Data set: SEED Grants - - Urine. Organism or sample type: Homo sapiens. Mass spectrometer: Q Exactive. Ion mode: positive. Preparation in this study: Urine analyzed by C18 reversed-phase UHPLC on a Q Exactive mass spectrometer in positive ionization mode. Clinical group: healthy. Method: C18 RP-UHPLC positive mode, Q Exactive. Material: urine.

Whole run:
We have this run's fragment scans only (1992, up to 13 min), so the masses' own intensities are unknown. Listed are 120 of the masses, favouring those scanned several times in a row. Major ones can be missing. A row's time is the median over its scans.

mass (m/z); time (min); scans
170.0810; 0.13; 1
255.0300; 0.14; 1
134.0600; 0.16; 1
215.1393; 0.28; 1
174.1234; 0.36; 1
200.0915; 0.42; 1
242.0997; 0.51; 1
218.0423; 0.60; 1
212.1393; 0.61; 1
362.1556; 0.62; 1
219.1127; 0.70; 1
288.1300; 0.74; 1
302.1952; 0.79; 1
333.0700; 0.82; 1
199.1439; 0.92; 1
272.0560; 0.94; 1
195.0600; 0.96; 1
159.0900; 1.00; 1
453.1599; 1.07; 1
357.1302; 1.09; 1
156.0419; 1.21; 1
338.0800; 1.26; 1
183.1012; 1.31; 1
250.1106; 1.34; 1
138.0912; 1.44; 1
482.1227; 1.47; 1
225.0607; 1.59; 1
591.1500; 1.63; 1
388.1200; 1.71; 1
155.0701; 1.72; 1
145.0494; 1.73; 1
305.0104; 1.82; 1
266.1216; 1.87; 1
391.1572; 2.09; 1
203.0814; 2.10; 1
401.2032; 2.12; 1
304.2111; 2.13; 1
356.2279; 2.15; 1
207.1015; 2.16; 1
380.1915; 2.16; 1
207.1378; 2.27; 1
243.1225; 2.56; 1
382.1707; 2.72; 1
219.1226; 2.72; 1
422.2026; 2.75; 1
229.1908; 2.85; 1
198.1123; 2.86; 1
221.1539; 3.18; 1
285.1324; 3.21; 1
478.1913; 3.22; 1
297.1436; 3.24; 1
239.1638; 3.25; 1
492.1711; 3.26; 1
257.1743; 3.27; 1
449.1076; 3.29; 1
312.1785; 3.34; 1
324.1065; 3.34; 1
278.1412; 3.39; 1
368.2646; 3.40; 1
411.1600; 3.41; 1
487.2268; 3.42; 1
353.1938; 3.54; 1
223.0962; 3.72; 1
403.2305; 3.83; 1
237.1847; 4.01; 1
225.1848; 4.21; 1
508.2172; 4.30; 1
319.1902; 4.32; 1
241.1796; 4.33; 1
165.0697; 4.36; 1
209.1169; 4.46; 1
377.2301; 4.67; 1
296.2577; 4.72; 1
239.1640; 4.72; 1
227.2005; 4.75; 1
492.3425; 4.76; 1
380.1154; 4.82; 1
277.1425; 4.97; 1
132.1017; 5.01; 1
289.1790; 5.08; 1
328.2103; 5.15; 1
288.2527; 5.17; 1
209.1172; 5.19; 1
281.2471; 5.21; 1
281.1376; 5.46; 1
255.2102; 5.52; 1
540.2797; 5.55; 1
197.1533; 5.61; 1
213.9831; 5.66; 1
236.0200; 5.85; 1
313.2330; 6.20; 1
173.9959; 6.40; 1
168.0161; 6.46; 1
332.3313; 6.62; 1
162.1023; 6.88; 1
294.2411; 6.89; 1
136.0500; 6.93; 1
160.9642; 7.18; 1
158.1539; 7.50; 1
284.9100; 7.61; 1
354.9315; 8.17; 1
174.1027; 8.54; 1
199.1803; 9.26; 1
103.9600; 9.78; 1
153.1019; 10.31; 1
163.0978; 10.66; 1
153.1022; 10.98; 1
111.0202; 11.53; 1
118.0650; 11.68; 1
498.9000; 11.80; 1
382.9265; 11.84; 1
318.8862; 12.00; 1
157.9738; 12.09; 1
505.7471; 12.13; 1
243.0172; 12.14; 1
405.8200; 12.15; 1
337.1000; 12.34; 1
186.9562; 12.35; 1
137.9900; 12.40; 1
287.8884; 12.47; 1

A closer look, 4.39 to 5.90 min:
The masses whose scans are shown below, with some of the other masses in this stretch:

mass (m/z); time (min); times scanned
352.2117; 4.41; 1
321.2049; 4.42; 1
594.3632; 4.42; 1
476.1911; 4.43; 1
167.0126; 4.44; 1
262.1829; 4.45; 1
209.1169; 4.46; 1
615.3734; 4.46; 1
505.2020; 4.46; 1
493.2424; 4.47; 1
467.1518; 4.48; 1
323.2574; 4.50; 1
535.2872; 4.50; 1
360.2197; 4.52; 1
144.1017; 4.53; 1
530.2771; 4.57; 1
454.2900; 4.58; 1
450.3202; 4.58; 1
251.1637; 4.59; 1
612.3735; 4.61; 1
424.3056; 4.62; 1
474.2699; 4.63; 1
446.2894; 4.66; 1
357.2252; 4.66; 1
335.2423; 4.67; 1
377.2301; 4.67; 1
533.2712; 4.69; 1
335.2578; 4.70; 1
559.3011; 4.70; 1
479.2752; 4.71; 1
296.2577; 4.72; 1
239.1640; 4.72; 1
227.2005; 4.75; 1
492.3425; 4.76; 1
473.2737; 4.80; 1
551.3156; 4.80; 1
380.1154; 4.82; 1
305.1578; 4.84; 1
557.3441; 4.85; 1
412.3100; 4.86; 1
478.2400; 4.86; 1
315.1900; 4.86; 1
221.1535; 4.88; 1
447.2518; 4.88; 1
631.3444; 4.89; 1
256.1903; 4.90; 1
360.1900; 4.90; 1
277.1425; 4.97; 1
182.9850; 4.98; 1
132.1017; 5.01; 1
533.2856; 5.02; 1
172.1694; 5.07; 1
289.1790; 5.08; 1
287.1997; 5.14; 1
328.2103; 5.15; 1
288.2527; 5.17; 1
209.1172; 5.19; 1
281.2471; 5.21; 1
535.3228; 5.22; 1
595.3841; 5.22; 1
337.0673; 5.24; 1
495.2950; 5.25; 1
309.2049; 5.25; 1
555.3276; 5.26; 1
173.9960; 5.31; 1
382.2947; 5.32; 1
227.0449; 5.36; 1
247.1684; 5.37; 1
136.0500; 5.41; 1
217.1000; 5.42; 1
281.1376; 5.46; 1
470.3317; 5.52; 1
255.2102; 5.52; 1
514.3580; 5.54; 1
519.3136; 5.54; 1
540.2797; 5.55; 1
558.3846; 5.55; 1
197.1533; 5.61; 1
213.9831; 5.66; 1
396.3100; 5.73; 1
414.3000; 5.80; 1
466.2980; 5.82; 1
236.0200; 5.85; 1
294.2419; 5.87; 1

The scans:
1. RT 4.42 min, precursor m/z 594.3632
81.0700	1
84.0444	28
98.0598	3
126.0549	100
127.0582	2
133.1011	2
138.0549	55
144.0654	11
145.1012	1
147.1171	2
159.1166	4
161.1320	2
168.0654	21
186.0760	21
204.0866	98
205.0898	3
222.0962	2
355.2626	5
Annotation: Tentatively CC(=O)NC1C(OC2C=C3CC(O)CCC3(C)C3CCC4(C)C(C(C)CCC(=O)O)CCC4C23)OC(CO)C(O)C1O or a related isomer (C32H51NO9, [M+H]+). Confidence 0.51.
Chance of each structure: CC(=O)NC1C(OC2C=C3CC(O)CCC3(C)C3CCC4(C)C(C(C)CCC(=O)O)CCC4C23)OC(CO)C(O)C1O as [M+H]+ (0.34); CC(=O)NC1C(OC2CCC3(C)C(C2)C(O)C(O)C2C4CCC(C(C)CCC(=O)O)C4(C)CCC23)OC(CO)C(O)C1O as [M+H-H2O]+ (0.08); other (0.58)
Peak formulas, by exact mass: 355.2626 C24H35O2+; 204.0866 C8H14NO5+; 186.0760 C8H12NO4+; 168.0654 C8H10NO3+; 144.0654 C6H10NO3+; 138.0549 C7H8NO2+; 126.0549 C6H8NO2+; 84.0444 C4H6NO+

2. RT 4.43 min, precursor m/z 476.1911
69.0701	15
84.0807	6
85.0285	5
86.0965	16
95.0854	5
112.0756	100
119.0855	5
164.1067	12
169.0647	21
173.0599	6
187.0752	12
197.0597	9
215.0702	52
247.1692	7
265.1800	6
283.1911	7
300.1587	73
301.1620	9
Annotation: C24H30NO9+; most likely C24H29NO9 as [M+H]+. No structure assigned. Confidence 0.83.
Peak formulas, by exact mass: 300.1587 C18H22NO3+; 265.1800 C16H25O3+; 247.1692 C16H23O2+; 215.0702 C13H11O3+; 197.0597 C13H9O2+; 187.0752 C12H11O2+; 173.0599 C11H9O2+; 169.0647 C12H9O+; 164.1067 C10H14NO+; 119.0855 C9H11+; 112.0756 C6H10NO+; 95.0854 C7H11+; 86.0965 C5H12N+; 85.0285 C4H5O2+; 84.0807 C5H10N+; 69.0701 C5H9+

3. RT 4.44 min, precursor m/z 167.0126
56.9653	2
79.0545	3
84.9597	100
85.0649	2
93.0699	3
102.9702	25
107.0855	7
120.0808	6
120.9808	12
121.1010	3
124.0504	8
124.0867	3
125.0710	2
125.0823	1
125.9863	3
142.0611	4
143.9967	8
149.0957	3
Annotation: Reads as inorganic or metal-containing ion. A better scan would help confirm this. Confidence 0.78.

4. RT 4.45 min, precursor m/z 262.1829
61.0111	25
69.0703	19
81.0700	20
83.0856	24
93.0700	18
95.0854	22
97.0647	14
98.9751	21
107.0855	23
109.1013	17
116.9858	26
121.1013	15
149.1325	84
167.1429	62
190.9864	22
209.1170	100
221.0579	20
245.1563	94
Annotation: Mass differences fit NH3 to 245.1563. By mass alone: 83.0856 C6H11+, 69.0703 C5H9+.

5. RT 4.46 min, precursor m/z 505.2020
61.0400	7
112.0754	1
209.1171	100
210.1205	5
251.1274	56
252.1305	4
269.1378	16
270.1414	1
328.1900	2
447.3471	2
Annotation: Tentative formulas, best first: C21H33N2O12+ 0.71. If C21H33N2O12+: fragment formulas: 269.1378 C14H21O5+, 251.1274 C14H19O4+, 209.1171 C12H17O3+.

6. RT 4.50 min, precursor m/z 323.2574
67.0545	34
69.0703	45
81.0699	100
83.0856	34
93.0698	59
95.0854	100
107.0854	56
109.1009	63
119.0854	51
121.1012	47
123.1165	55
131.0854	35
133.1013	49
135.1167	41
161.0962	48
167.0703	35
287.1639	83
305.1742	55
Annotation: C20H35O3+; most likely C20H34O3 as [M+H]+. No structure assigned. Confidence 0.84.
Peak formulas, by exact mass: 167.0703 C9H11O3+; 161.0962 C11H13O+; 135.1167 C10H15+; 133.1013 C10H13+; 131.0854 C10H11+; 123.1165 C9H15+; 121.1012 C9H13+; 119.0854 C9H11+; 109.1009 C8H13+; 107.0854 C8H11+; 95.0854 C7H11+; 93.0698 C7H9+; 83.0856 C6H11+; 81.0699 C6H9+; 69.0703 C5H9+; 67.0545 C5H7+

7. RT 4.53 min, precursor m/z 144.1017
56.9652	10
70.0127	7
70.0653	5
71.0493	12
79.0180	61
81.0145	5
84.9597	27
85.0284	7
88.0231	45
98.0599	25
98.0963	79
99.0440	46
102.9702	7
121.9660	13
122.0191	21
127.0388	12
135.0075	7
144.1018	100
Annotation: Ion formula C7H14NO2+; adduct and structure open. Confidence 1.00.
Peak formulas, by exact mass: 144.1018 precursor; 99.0440 C5H7O2+ (C2H7N lost); 98.0963 C6H12N+ (CH2O2 lost); 98.0599 C5H8NO+ (C2H6O lost); 85.0284 C4H5O2+ (C3H9N lost); 79.0180 C5H3O+; 71.0493 C4H7O+ (C3H7NO lost); 70.0653 C4H8N+ (C3H6O2 lost)

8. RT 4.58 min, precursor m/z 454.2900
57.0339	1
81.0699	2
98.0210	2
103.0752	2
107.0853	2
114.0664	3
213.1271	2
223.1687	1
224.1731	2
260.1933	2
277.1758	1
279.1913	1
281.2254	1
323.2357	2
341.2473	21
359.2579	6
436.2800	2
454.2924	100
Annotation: Tentative formulas, best first: C23H40N3O6+ 0.81. Top candidate: [M+H]+ of C23H39N3O6. If C23H40N3O6+: fragments: 436.2800 C23H38N3O5+, 281.2254 C21H29+, 279.1913 C12H27N2O5+, 277.1758 C12H25N2O5+, 223.1687 C14H23O2+, 213.1271 C15H17O+, 114.0664 C4H8N3O+, 107.0853 C8H11+, 103.0752 C5H11O2+, 81.0699 C6H9+.

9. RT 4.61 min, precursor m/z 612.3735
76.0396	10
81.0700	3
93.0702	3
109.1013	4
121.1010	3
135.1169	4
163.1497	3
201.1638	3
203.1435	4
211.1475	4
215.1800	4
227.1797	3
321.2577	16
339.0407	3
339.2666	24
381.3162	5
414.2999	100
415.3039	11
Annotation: Tentatively CC(CCC(=O)NCC(=O)O)C1CCC2C3CCC4CC(OC5OC(CO)C(O)C(O)C5O)CCC4(C)C3CC(O)C12C or a related isomer (C32H53NO10, [M+H]+). Confidence 0.51.
Chance of each structure for C32H53NO10 [M+H]+: CC(CCC(=O)NCC(=O)O)C1CCC2C3CCC4CC(OC5OC(CO)C(O)C(O)C5O)CCC4(C)C3CC(O)C12C (0.33); other (0.67)
Peak formulas, by exact mass: 414.2999 C26H40NO3+; 381.3162 C27H41O+; 339.2666 C24H35O+; 321.2577 C24H33+; 215.1800 C16H23+; 76.0396 C2H6NO2+

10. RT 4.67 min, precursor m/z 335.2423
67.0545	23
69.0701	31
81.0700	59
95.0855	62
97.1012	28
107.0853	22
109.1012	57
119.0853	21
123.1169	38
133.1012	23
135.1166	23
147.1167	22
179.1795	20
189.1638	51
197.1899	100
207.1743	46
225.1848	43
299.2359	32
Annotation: Tentative composition C17H35O6+. Confidence 0.57.
Peak formulas, by exact mass: 225.1848 C14H25O2+; 207.1743 C14H23O+; 197.1899 C13H25O+; 189.1638 C14H21+; 179.1795 C13H23+; 147.1167 C11H15+; 135.1166 C10H15+; 133.1012 C10H13+; 123.1169 C9H15+; 119.0853 C9H11+; 109.1012 C8H13+; 107.0853 C8H11+; 97.1012 C7H13+; 95.0855 C7H11+; 81.0700 C6H9+; 69.0701 C5H9+; 67.0545 C5H7+

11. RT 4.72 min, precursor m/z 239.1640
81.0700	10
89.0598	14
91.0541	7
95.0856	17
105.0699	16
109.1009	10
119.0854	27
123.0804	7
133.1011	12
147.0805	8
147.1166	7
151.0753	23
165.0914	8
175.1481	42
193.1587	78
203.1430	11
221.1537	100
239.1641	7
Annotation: Ion formula C14H23O3+; adduct and structure open. Confidence 1.00.
Peak formulas, by exact mass: 239.1641 precursor; 221.1537 C14H21O2+ (H2O lost); 203.1430 C14H19O+ (2 H2O lost); 193.1587 C13H21O+ (CH2O2 lost); 175.1481 C13H19+ (CH2O2 + H2O lost); 165.0914 C10H13O2+ (C4H10O lost); 151.0753 C9H11O2+ (C5H12O lost); 147.1166 C11H15+ (C3H8O3 lost); 133.1011 C10H13+; 123.0804 C8H11O+; 119.0854 C9H11+; 109.1009 C8H13+; 105.0699 C8H9+; 95.0856 C7H11+; 91.0541 C7H7+; 81.0700 C6H9+

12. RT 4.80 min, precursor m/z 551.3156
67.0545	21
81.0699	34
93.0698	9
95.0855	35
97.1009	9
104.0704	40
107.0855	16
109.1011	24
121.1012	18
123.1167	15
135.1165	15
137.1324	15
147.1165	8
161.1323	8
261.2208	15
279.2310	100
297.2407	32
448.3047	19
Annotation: By mass alone: 161.1323 C12H17+, 147.1165 C11H15+, 137.1324 C10H17+, 135.1165 C10H15+, 123.1167 C9H15+, 121.1012 C9H13+, 109.1011 C8H13+, 107.0855 C8H11+, 104.0704 C4H10NO2+, 97.1009 C7H13+, 95.0855 C7H11+, 93.0698 C7H9+, 81.0699 C6H9+, 67.0545 C5H7+. Tentative formulas, best first: C25H47N2O11+ 0.21.

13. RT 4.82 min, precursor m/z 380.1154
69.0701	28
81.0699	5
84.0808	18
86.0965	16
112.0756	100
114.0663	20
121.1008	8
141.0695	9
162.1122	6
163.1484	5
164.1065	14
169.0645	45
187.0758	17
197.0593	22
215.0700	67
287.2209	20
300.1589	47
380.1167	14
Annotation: Tentative composition C18H22NO6S+. Confidence 0.72.
Chance of each structure for C18H21NO6S [M+H]+: O=C(C=CC=CC=Cc1ccc(OS(=O)(=O)O)c(O)c1)N1CCCCC1 (in silico) (0.05); O=C(C=CC=CC=Cc1ccc(O)c(OS(=O)(=O)O)c1)N1CCCCC1 (in silico) (0.05); other (0.90)
Peak formulas, by exact mass: 380.1167 precursor; 300.1589 C18H22NO3+ (SO3 lost); 215.0700 C13H11O3+; 197.0593 C13H9O2+; 187.0758 C12H11O2+; 169.0645 C12H9O+; 164.1065 C10H14NO+; 163.1484 C12H19+; 162.1122 C7H16NO3+; 141.0695 C11H9+; 121.1008 C9H13+; 112.0756 C6H10NO+; 86.0965 C5H12N+; 84.0808 C5H10N+; 81.0699 C6H9+; 69.0701 C5H9+

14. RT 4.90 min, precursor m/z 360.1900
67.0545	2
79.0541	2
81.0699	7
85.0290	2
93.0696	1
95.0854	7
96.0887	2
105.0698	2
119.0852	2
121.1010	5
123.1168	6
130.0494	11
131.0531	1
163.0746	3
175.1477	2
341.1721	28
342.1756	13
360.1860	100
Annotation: By mass alone: 130.0494 C5H8NO3+, 123.1168 C9H15+, 121.1010 C9H13+, 119.0852 C9H11+, 105.0698 C8H9+, 95.0854 C7H11+, 93.0696 C7H9+, 85.0290 C4H5O2+, 81.0699 C6H9+, 79.0541 C6H7+, 67.0545 C5H7+.

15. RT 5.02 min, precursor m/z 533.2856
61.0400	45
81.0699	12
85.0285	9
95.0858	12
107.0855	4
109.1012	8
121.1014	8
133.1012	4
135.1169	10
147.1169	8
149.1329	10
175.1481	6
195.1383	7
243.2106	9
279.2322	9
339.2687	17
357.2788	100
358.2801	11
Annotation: Tentative formulas, best first: C28H41N2O8+ 0.60. If C28H41N2O8+: fragment formulas: 357.2788 C24H37O2+, 339.2687 C24H35O+, 279.2322 C18H31O2+, 243.2106 C18H27+, 195.1383 C12H19O2+, 175.1481 C13H19+, 149.1329 C11H17+, 147.1169 C11H15+, 135.1169 C10H15+, 121.1014 C9H13+, 109.1012 C8H13+, 95.0858 C7H11+, 85.0285 C4H5O2+, 81.0699 C6H9+.

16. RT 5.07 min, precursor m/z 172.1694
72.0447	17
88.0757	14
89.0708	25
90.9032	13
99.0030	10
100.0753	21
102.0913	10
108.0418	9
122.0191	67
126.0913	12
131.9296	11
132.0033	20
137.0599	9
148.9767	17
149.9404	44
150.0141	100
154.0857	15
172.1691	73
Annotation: C10H22NO+; most likely C10H21NO as [M+H]+. No structure assigned. Some main peaks are unassigned, so the spectrum may be mixed.

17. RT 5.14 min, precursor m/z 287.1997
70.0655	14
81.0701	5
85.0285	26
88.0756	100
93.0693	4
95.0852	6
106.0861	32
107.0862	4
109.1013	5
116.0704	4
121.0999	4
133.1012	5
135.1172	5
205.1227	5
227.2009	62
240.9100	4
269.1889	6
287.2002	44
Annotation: By mass alone: 95.0852 C7H11+, 85.0285 C4H5O2+, 70.0655 C4H8N+.

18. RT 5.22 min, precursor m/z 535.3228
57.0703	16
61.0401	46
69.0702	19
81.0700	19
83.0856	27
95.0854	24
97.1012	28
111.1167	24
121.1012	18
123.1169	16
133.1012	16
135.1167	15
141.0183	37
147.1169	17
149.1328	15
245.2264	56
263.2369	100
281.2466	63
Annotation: By mass alone: 149.1328 C11H17+, 147.1169 C11H15+, 141.0183 C6H5O4+, 135.1167 C10H15+, 133.1012 C10H13+, 123.1169 C9H15+, 121.1012 C9H13+, 111.1167 C8H15+, 97.1012 C7H13+, 95.0854 C7H11+, 83.0856 C6H11+, 81.0700 C6H9+, 69.0702 C5H9+, 57.0703 C4H9+. Tentative formulas, best first: C25H47N2O10+ 0.23; C28H48NaO8+ 0.14; C26H51N2O5S2+ 0.14.

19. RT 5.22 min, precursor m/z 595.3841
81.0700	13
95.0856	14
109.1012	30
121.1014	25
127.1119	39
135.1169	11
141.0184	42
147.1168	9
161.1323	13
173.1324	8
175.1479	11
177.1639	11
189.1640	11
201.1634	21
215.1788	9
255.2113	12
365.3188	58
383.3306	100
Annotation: Ion formula C33H55O9+; adduct and structure open. Confidence 0.99.
Peak formulas, by exact mass: 383.3306 C27H43O+; 365.3188 C27H41+; 255.2113 C19H27+; 215.1788 C16H23+; 201.1634 C15H21+; 189.1640 C14H21+; 177.1639 C13H21+; 175.1479 C13H19+; 173.1324 C13H17+; 161.1323 C12H17+; 147.1168 C11H15+; 141.0184 C6H5O4+; 135.1169 C10H15+; 127.1119 C8H15O+; 121.1014 C9H13+; 109.1012 C8H13+; 95.0856 C7H11+; 81.0700 C6H9+

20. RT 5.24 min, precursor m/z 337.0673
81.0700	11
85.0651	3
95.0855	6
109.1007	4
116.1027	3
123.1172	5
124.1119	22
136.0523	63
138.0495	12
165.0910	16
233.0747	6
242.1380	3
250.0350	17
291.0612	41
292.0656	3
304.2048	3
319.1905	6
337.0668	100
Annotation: Best formula C15H16N2O3S2 as [M+H]+; not identified further.
Peak formulas, by exact mass: 337.0668 precursor; 291.0612 C14H15N2OS2+ (CH2O2 lost); 250.0350 C12H12NOS2+ (C3H5NO2 lost); 233.0747 C12H13N2OS+; 165.0910 C10H13O2+; 138.0495 C8H10S+•; 136.0523 C8H8O2+•; 109.1007 C8H13+; 95.0855 C7H11+; 85.0651 C5H9O+; 81.0700 C6H9+

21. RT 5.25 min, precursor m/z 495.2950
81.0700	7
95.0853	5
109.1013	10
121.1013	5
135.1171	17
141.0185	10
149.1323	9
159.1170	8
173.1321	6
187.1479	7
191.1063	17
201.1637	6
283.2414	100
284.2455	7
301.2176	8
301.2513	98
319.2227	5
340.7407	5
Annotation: C27H43O8+; most likely C27H42O8 as [M+H]+. No structure assigned. Confidence 0.71.
Chance of each structure for C27H42O8 [M+H]+: CC(=O)C1CCC2C3CCC4CC(OC5OC(C(=O)O)C(O)C(O)C5O)CCC4(C)C3CCC12C (in silico) (0.19); other (0.81)
Peak formulas, by exact mass: 301.2513 C21H33O+; 283.2414 C21H31+; 201.1637 C15H21+; 191.1063 C12H15O2+; 187.1479 C14H19+; 173.1321 C13H17+; 159.1170 C12H15+; 149.1323 C11H17+; 141.0185 C6H5O4+; 135.1171 C10H15+; 121.1013 C9H13+; 109.1013 C8H13+; 95.0853 C7H11+; 81.0700 C6H9+

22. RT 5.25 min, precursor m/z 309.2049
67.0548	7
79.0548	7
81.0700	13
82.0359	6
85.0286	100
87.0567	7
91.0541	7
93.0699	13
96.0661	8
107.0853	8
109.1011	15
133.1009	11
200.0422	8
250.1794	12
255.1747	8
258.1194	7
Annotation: Tentative composition C18H29O4+. Confidence 0.79.
Peak formulas, by exact mass: 255.1747 C18H23O+ (3 H2O lost); 133.1009 C10H13+; 109.1011 C8H13+; 107.0853 C8H11+; 93.0699 C7H9+; 91.0541 C7H7+; 85.0286 C4H5O2+; 81.0700 C6H9+; 79.0548 C6H7+; 67.0548 C5H7+

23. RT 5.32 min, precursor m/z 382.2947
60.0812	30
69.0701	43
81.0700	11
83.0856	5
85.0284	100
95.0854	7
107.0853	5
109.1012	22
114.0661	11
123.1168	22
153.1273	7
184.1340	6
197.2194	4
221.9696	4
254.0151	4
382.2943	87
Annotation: Ion formula C22H40NO4+; adduct and structure open. Confidence 1.00.
Peak formulas, by exact mass: 382.2943 precursor; 184.1340 C10H18NO2+; 153.1273 C10H17O+; 123.1168 C9H15+; 109.1012 C8H13+; 107.0853 C8H11+; 95.0854 C7H11+; 85.0284 C4H5O2+; 83.0856 C6H11+; 81.0700 C6H9+; 69.0701 C5H9+; 60.0812 C3H10N+

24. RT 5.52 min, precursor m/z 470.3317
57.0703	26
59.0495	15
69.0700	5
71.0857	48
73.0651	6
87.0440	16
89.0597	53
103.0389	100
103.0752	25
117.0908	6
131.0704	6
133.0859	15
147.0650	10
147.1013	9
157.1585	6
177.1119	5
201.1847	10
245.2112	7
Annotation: Tentatively CCCCCCCCOCCOCCOCCOCCOCCOCCOCC(=O)O or a related isomer (C22H44O9, [M+NH4]+). Confidence 0.50.
Chance of each structure for C22H44O9 [M+NH4]+: CCCCCCCCOCCOCCOCCOCCOCCOCCOCC(=O)O (0.41); other (0.59)
Peak formulas, by exact mass: 245.2112 C14H29O3+; 201.1847 C12H25O2+; 177.1119 C8H17O4+; 157.1585 C10H21O+; 147.1013 C7H15O3+; 147.0650 C6H11O4+; 133.0859 C6H13O3+; 131.0704 C6H11O3+; 117.0908 C6H13O2+; 103.0752 C5H11O2+; 103.0389 C4H7O3+; 89.0597 C4H9O2+; 87.0440 C4H7O2+; 73.0651 C4H9O+; 71.0857 C5H11+; 69.0700 C5H9+; 59.0495 C3H7O+; 57.0703 C4H9+

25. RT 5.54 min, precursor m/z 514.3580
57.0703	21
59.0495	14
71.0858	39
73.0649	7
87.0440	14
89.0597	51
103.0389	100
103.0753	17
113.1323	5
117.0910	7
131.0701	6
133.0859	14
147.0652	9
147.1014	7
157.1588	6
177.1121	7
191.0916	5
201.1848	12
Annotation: [M+NH4]+ of C24H48O10; best candidate, uncertain: CCCCCCCCOCCOCCOCCOCCOCCOCCOCCOCC(=O)O. Confidence 0.50.
Chance of each structure for C24H48O10 [M+NH4]+: CCCCCCCCOCCOCCOCCOCCOCCOCCOCCOCC(=O)O (0.50); other (0.50)
Peak formulas, by exact mass: 201.1848 C12H25O2+; 191.0916 C8H15O5+; 177.1121 C8H17O4+; 157.1588 C10H21O+; 147.1014 C7H15O3+; 147.0652 C6H11O4+; 133.0859 C6H13O3+; 131.0701 C6H11O3+; 117.0910 C6H13O2+; 113.1323 C8H17+; 103.0753 C5H11O2+; 103.0389 C4H7O3+; 89.0597 C4H9O2+; 87.0440 C4H7O2+; 73.0649 C4H9O+; 71.0858 C5H11+; 59.0495 C3H7O+; 57.0703 C4H9+

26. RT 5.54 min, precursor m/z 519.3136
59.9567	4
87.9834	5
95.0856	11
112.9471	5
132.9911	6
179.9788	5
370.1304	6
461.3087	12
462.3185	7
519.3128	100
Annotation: Appears at about the same time as scan 25, and the two masses fit one molecule, C24H48O10, as [M+NH4]+ there and [M+Na]+ here. That would make the ion C24H48NaO10+.

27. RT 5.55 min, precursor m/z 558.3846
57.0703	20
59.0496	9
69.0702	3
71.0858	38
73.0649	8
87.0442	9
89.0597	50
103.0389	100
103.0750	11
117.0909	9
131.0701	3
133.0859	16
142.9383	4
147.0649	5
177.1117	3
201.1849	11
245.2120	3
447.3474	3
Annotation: [M+NH4]+ of C26H52O11; best candidate, uncertain: CCCCCCCCOCCOCCOCCOCCOCCOCCOCCOCCOCC(=O)O. Confidence 0.52.
Chance of each structure for C26H52O11 [M+NH4]+: CCCCCCCCOCCOCCOCCOCCOCCOCCOCCOCCOCC(=O)O (0.52); other (0.48)
Peak formulas, by exact mass: 201.1849 C12H25O2+; 147.0649 C6H11O4+; 133.0859 C6H13O3+; 117.0909 C6H13O2+; 103.0750 C5H11O2+; 103.0389 C4H7O3+; 89.0597 C4H9O2+; 87.0442 C4H7O2+; 73.0649 C4H9O+; 71.0858 C5H11+; 59.0496 C3H7O+; 57.0703 C4H9+

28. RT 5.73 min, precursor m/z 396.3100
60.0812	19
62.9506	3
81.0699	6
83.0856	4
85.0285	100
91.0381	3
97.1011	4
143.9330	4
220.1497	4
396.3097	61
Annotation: Ion formula C23H42NO4+; adduct and structure open. Confidence 1.00.
Peak formulas, by exact mass: 396.3097 precursor; 85.0285 C4H5O2+; 81.0699 C6H9+; 60.0812 C3H10N+

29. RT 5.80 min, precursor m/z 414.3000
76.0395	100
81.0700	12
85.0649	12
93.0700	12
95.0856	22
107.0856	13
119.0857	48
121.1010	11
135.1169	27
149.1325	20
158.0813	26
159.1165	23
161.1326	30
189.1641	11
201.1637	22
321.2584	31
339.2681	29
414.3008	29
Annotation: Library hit: Glycoursodeoxycholic acid; C26H43NO5; [M+H-2H2O]+; CC(CCC(=O)NCC(=O)O)C1CCC2C3C(O)CC4CC(O)CCC4(C)C3CCC12C. Stereochemistry is not determined.
Peak formulas, by exact mass: 414.3008 precursor; 339.2681 C24H35O+ (C2H5NO2 lost); 321.2584 C24H33+ (C2H7NO3 lost); 201.1637 C15H21+; 189.1641 C14H21+; 161.1326 C12H17+; 159.1165 C12H15+; 158.0813 C7H12NO3+ (piece *C(C)CCC(=O)NCC(=O)O); 149.1325 C11H17+; 135.1169 C10H15+; 121.1010 C9H13+; 119.0857 C9H11+; 107.0856 C8H11+; 95.0856 C7H11+; 93.0700 C7H9+; 85.0649 C5H9O+; 81.0700 C6H9+; 76.0395 C2H6NO2+

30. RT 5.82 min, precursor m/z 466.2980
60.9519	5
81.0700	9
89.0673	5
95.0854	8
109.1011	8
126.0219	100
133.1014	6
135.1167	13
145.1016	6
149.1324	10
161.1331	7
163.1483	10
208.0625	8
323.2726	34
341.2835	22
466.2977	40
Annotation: Ion formula C26H44NO4S+; adduct and structure open. Confidence 1.00.
Peak formulas, by exact mass: 466.2977 precursor; 341.2835 C24H37O+; 323.2726 C24H35+; 163.1483 C12H19+; 161.1331 C12H17+; 149.1324 C11H17+; 145.1016 C11H13+; 135.1167 C10H15+; 133.1014 C10H13+; 126.0219 C2H8NO3S+; 109.1011 C8H13+; 95.0854 C7H11+; 81.0700 C6H9+

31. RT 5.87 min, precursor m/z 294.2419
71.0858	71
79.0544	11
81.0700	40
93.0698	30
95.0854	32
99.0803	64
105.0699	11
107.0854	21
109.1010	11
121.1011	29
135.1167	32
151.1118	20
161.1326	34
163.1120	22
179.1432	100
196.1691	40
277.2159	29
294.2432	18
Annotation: Ion formula C18H32NO2+; adduct and structure open. Confidence 0.99.
Peak formulas, by exact mass: 294.2432 precursor; 277.2159 C18H29O2+ (NH3 lost); 196.1691 C12H22NO+ (C6H10O lost); 179.1432 C12H19O+; 163.1120 C11H15O+; 161.1326 C12H17+; 151.1118 C10H15O+; 135.1167 C10H15+; 121.1011 C9H13+; 109.1010 C8H13+; 107.0854 C8H11+; 105.0699 C8H9+; 99.0803 C6H11O+; 95.0854 C7H11+; 93.0698 C7H9+; 81.0700 C6H9+; 79.0544 C6H7+; 71.0858 C5H11+

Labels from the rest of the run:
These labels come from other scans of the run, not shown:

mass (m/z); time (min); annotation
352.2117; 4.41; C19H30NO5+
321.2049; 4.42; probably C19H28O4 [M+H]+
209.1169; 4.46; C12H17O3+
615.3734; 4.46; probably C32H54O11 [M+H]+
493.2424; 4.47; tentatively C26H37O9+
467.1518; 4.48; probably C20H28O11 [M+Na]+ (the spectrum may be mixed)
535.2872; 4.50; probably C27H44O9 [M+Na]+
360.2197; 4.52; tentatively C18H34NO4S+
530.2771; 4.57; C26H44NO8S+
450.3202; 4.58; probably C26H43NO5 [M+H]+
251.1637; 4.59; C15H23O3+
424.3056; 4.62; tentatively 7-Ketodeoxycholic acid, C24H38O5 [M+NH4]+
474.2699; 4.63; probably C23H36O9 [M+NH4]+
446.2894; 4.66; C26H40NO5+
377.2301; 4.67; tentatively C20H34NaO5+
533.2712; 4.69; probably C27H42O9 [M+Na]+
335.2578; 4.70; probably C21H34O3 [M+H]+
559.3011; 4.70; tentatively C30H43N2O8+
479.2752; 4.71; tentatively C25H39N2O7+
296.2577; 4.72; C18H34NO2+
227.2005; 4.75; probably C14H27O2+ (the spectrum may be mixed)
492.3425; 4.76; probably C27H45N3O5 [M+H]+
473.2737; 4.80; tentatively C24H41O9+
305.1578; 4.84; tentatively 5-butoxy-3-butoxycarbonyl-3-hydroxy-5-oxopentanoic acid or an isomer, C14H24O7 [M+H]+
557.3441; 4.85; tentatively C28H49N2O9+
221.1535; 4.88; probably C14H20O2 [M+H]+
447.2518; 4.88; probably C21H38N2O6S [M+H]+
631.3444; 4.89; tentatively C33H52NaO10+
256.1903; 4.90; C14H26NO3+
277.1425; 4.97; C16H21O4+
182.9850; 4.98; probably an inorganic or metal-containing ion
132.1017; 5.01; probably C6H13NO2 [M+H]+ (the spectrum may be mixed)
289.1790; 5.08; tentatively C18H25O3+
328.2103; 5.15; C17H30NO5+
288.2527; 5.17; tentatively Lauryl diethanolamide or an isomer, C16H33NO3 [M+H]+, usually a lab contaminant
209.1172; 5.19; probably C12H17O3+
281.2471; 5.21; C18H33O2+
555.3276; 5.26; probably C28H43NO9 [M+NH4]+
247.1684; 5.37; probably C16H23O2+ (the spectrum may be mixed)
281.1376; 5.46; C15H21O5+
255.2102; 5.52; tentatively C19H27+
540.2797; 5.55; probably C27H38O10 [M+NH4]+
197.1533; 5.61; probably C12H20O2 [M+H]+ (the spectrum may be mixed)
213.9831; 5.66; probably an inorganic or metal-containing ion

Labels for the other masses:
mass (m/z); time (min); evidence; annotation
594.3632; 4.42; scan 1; tentatively CC(=O)NC1C(OC2C=C3CC(O)CCC3(C)C3CCC4(C)C(C(C)CCC(=O)O)CCC4C23)OC(CO)C(O)C1O or an isomer, C32H51NO9 [M+H]+
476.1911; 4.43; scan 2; probably C24H29NO9 [M+H]+
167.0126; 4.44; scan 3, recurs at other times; probably an inorganic or metal-containing ion (perhaps background, or a peak's tail)
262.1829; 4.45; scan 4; no label
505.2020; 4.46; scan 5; no label
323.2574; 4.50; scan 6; probably C20H34O3 [M+H]+
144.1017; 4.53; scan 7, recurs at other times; C7H14NO2+ (perhaps background, or a peak's tail)
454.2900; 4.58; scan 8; no label
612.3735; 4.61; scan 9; tentatively CC(CCC(=O)NCC(=O)O)C1CCC2C3CCC4CC(OC5OC(CO)C(O)C(O)C5O)CCC4(C)C3CC(O)C12C or an isomer, C32H53NO10 [M+H]+
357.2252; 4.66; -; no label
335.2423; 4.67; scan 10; tentatively C17H35O6+
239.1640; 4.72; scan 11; C14H23O3+
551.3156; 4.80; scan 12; no label
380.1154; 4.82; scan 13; tentatively C18H22NO6S+
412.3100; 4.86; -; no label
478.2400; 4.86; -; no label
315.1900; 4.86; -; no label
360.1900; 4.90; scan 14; no label
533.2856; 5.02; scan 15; no label
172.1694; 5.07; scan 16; probably C10H21NO [M+H]+ (the spectrum may be mixed)
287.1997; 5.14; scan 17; no label
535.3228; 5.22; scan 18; no label
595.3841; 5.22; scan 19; C33H55O9+
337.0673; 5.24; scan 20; probably C15H16N2O3S2 [M+H]+
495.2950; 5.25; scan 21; probably C27H42O8 [M+H]+
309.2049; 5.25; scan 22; tentatively C18H29O4+
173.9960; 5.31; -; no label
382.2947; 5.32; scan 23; C22H40NO4+
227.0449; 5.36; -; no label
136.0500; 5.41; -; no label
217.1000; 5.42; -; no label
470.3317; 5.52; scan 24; tentatively CCCCCCCCOCCOCCOCCOCCOCCOCCOCC(=O)O or an isomer, C22H44O9 [M+NH4]+, usually a lab contaminant
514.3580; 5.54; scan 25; tentatively CCCCCCCCOCCOCCOCCOCCOCCOCCOCCOCC(=O)O, C24H48O10 [M+NH4]+, usually a lab contaminant
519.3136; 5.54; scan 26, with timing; probably [M+Na]+ of the molecule that gives 514.3580 (tentatively CCCCCCCCOCCOCCOCCOCCOCCOCCOCCOCC(=O)O), usually a lab contaminant
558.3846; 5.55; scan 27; tentatively CCCCCCCCOCCOCCOCCOCCOCCOCCOCCOCCOCC(=O)O, C26H52O11 [M+NH4]+, usually a lab contaminant
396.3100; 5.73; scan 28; C23H42NO4+
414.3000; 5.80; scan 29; putatively Glycoursodeoxycholic acid, C26H43NO5 [M+H-2H2O]+
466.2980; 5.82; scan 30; C26H44NO4S+
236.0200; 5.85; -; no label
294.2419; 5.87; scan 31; C18H32NO2+

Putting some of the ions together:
- At 5.54 min, 2 masses probably come from one molecule, tentatively CCCCCCCCOCCOCCOCCOCCOCCOCCOCCOCC(=O)O (C24H48O10), usually a lab contaminant: 514.3580 [M+NH4]+ and 519.3136 [M+Na]+.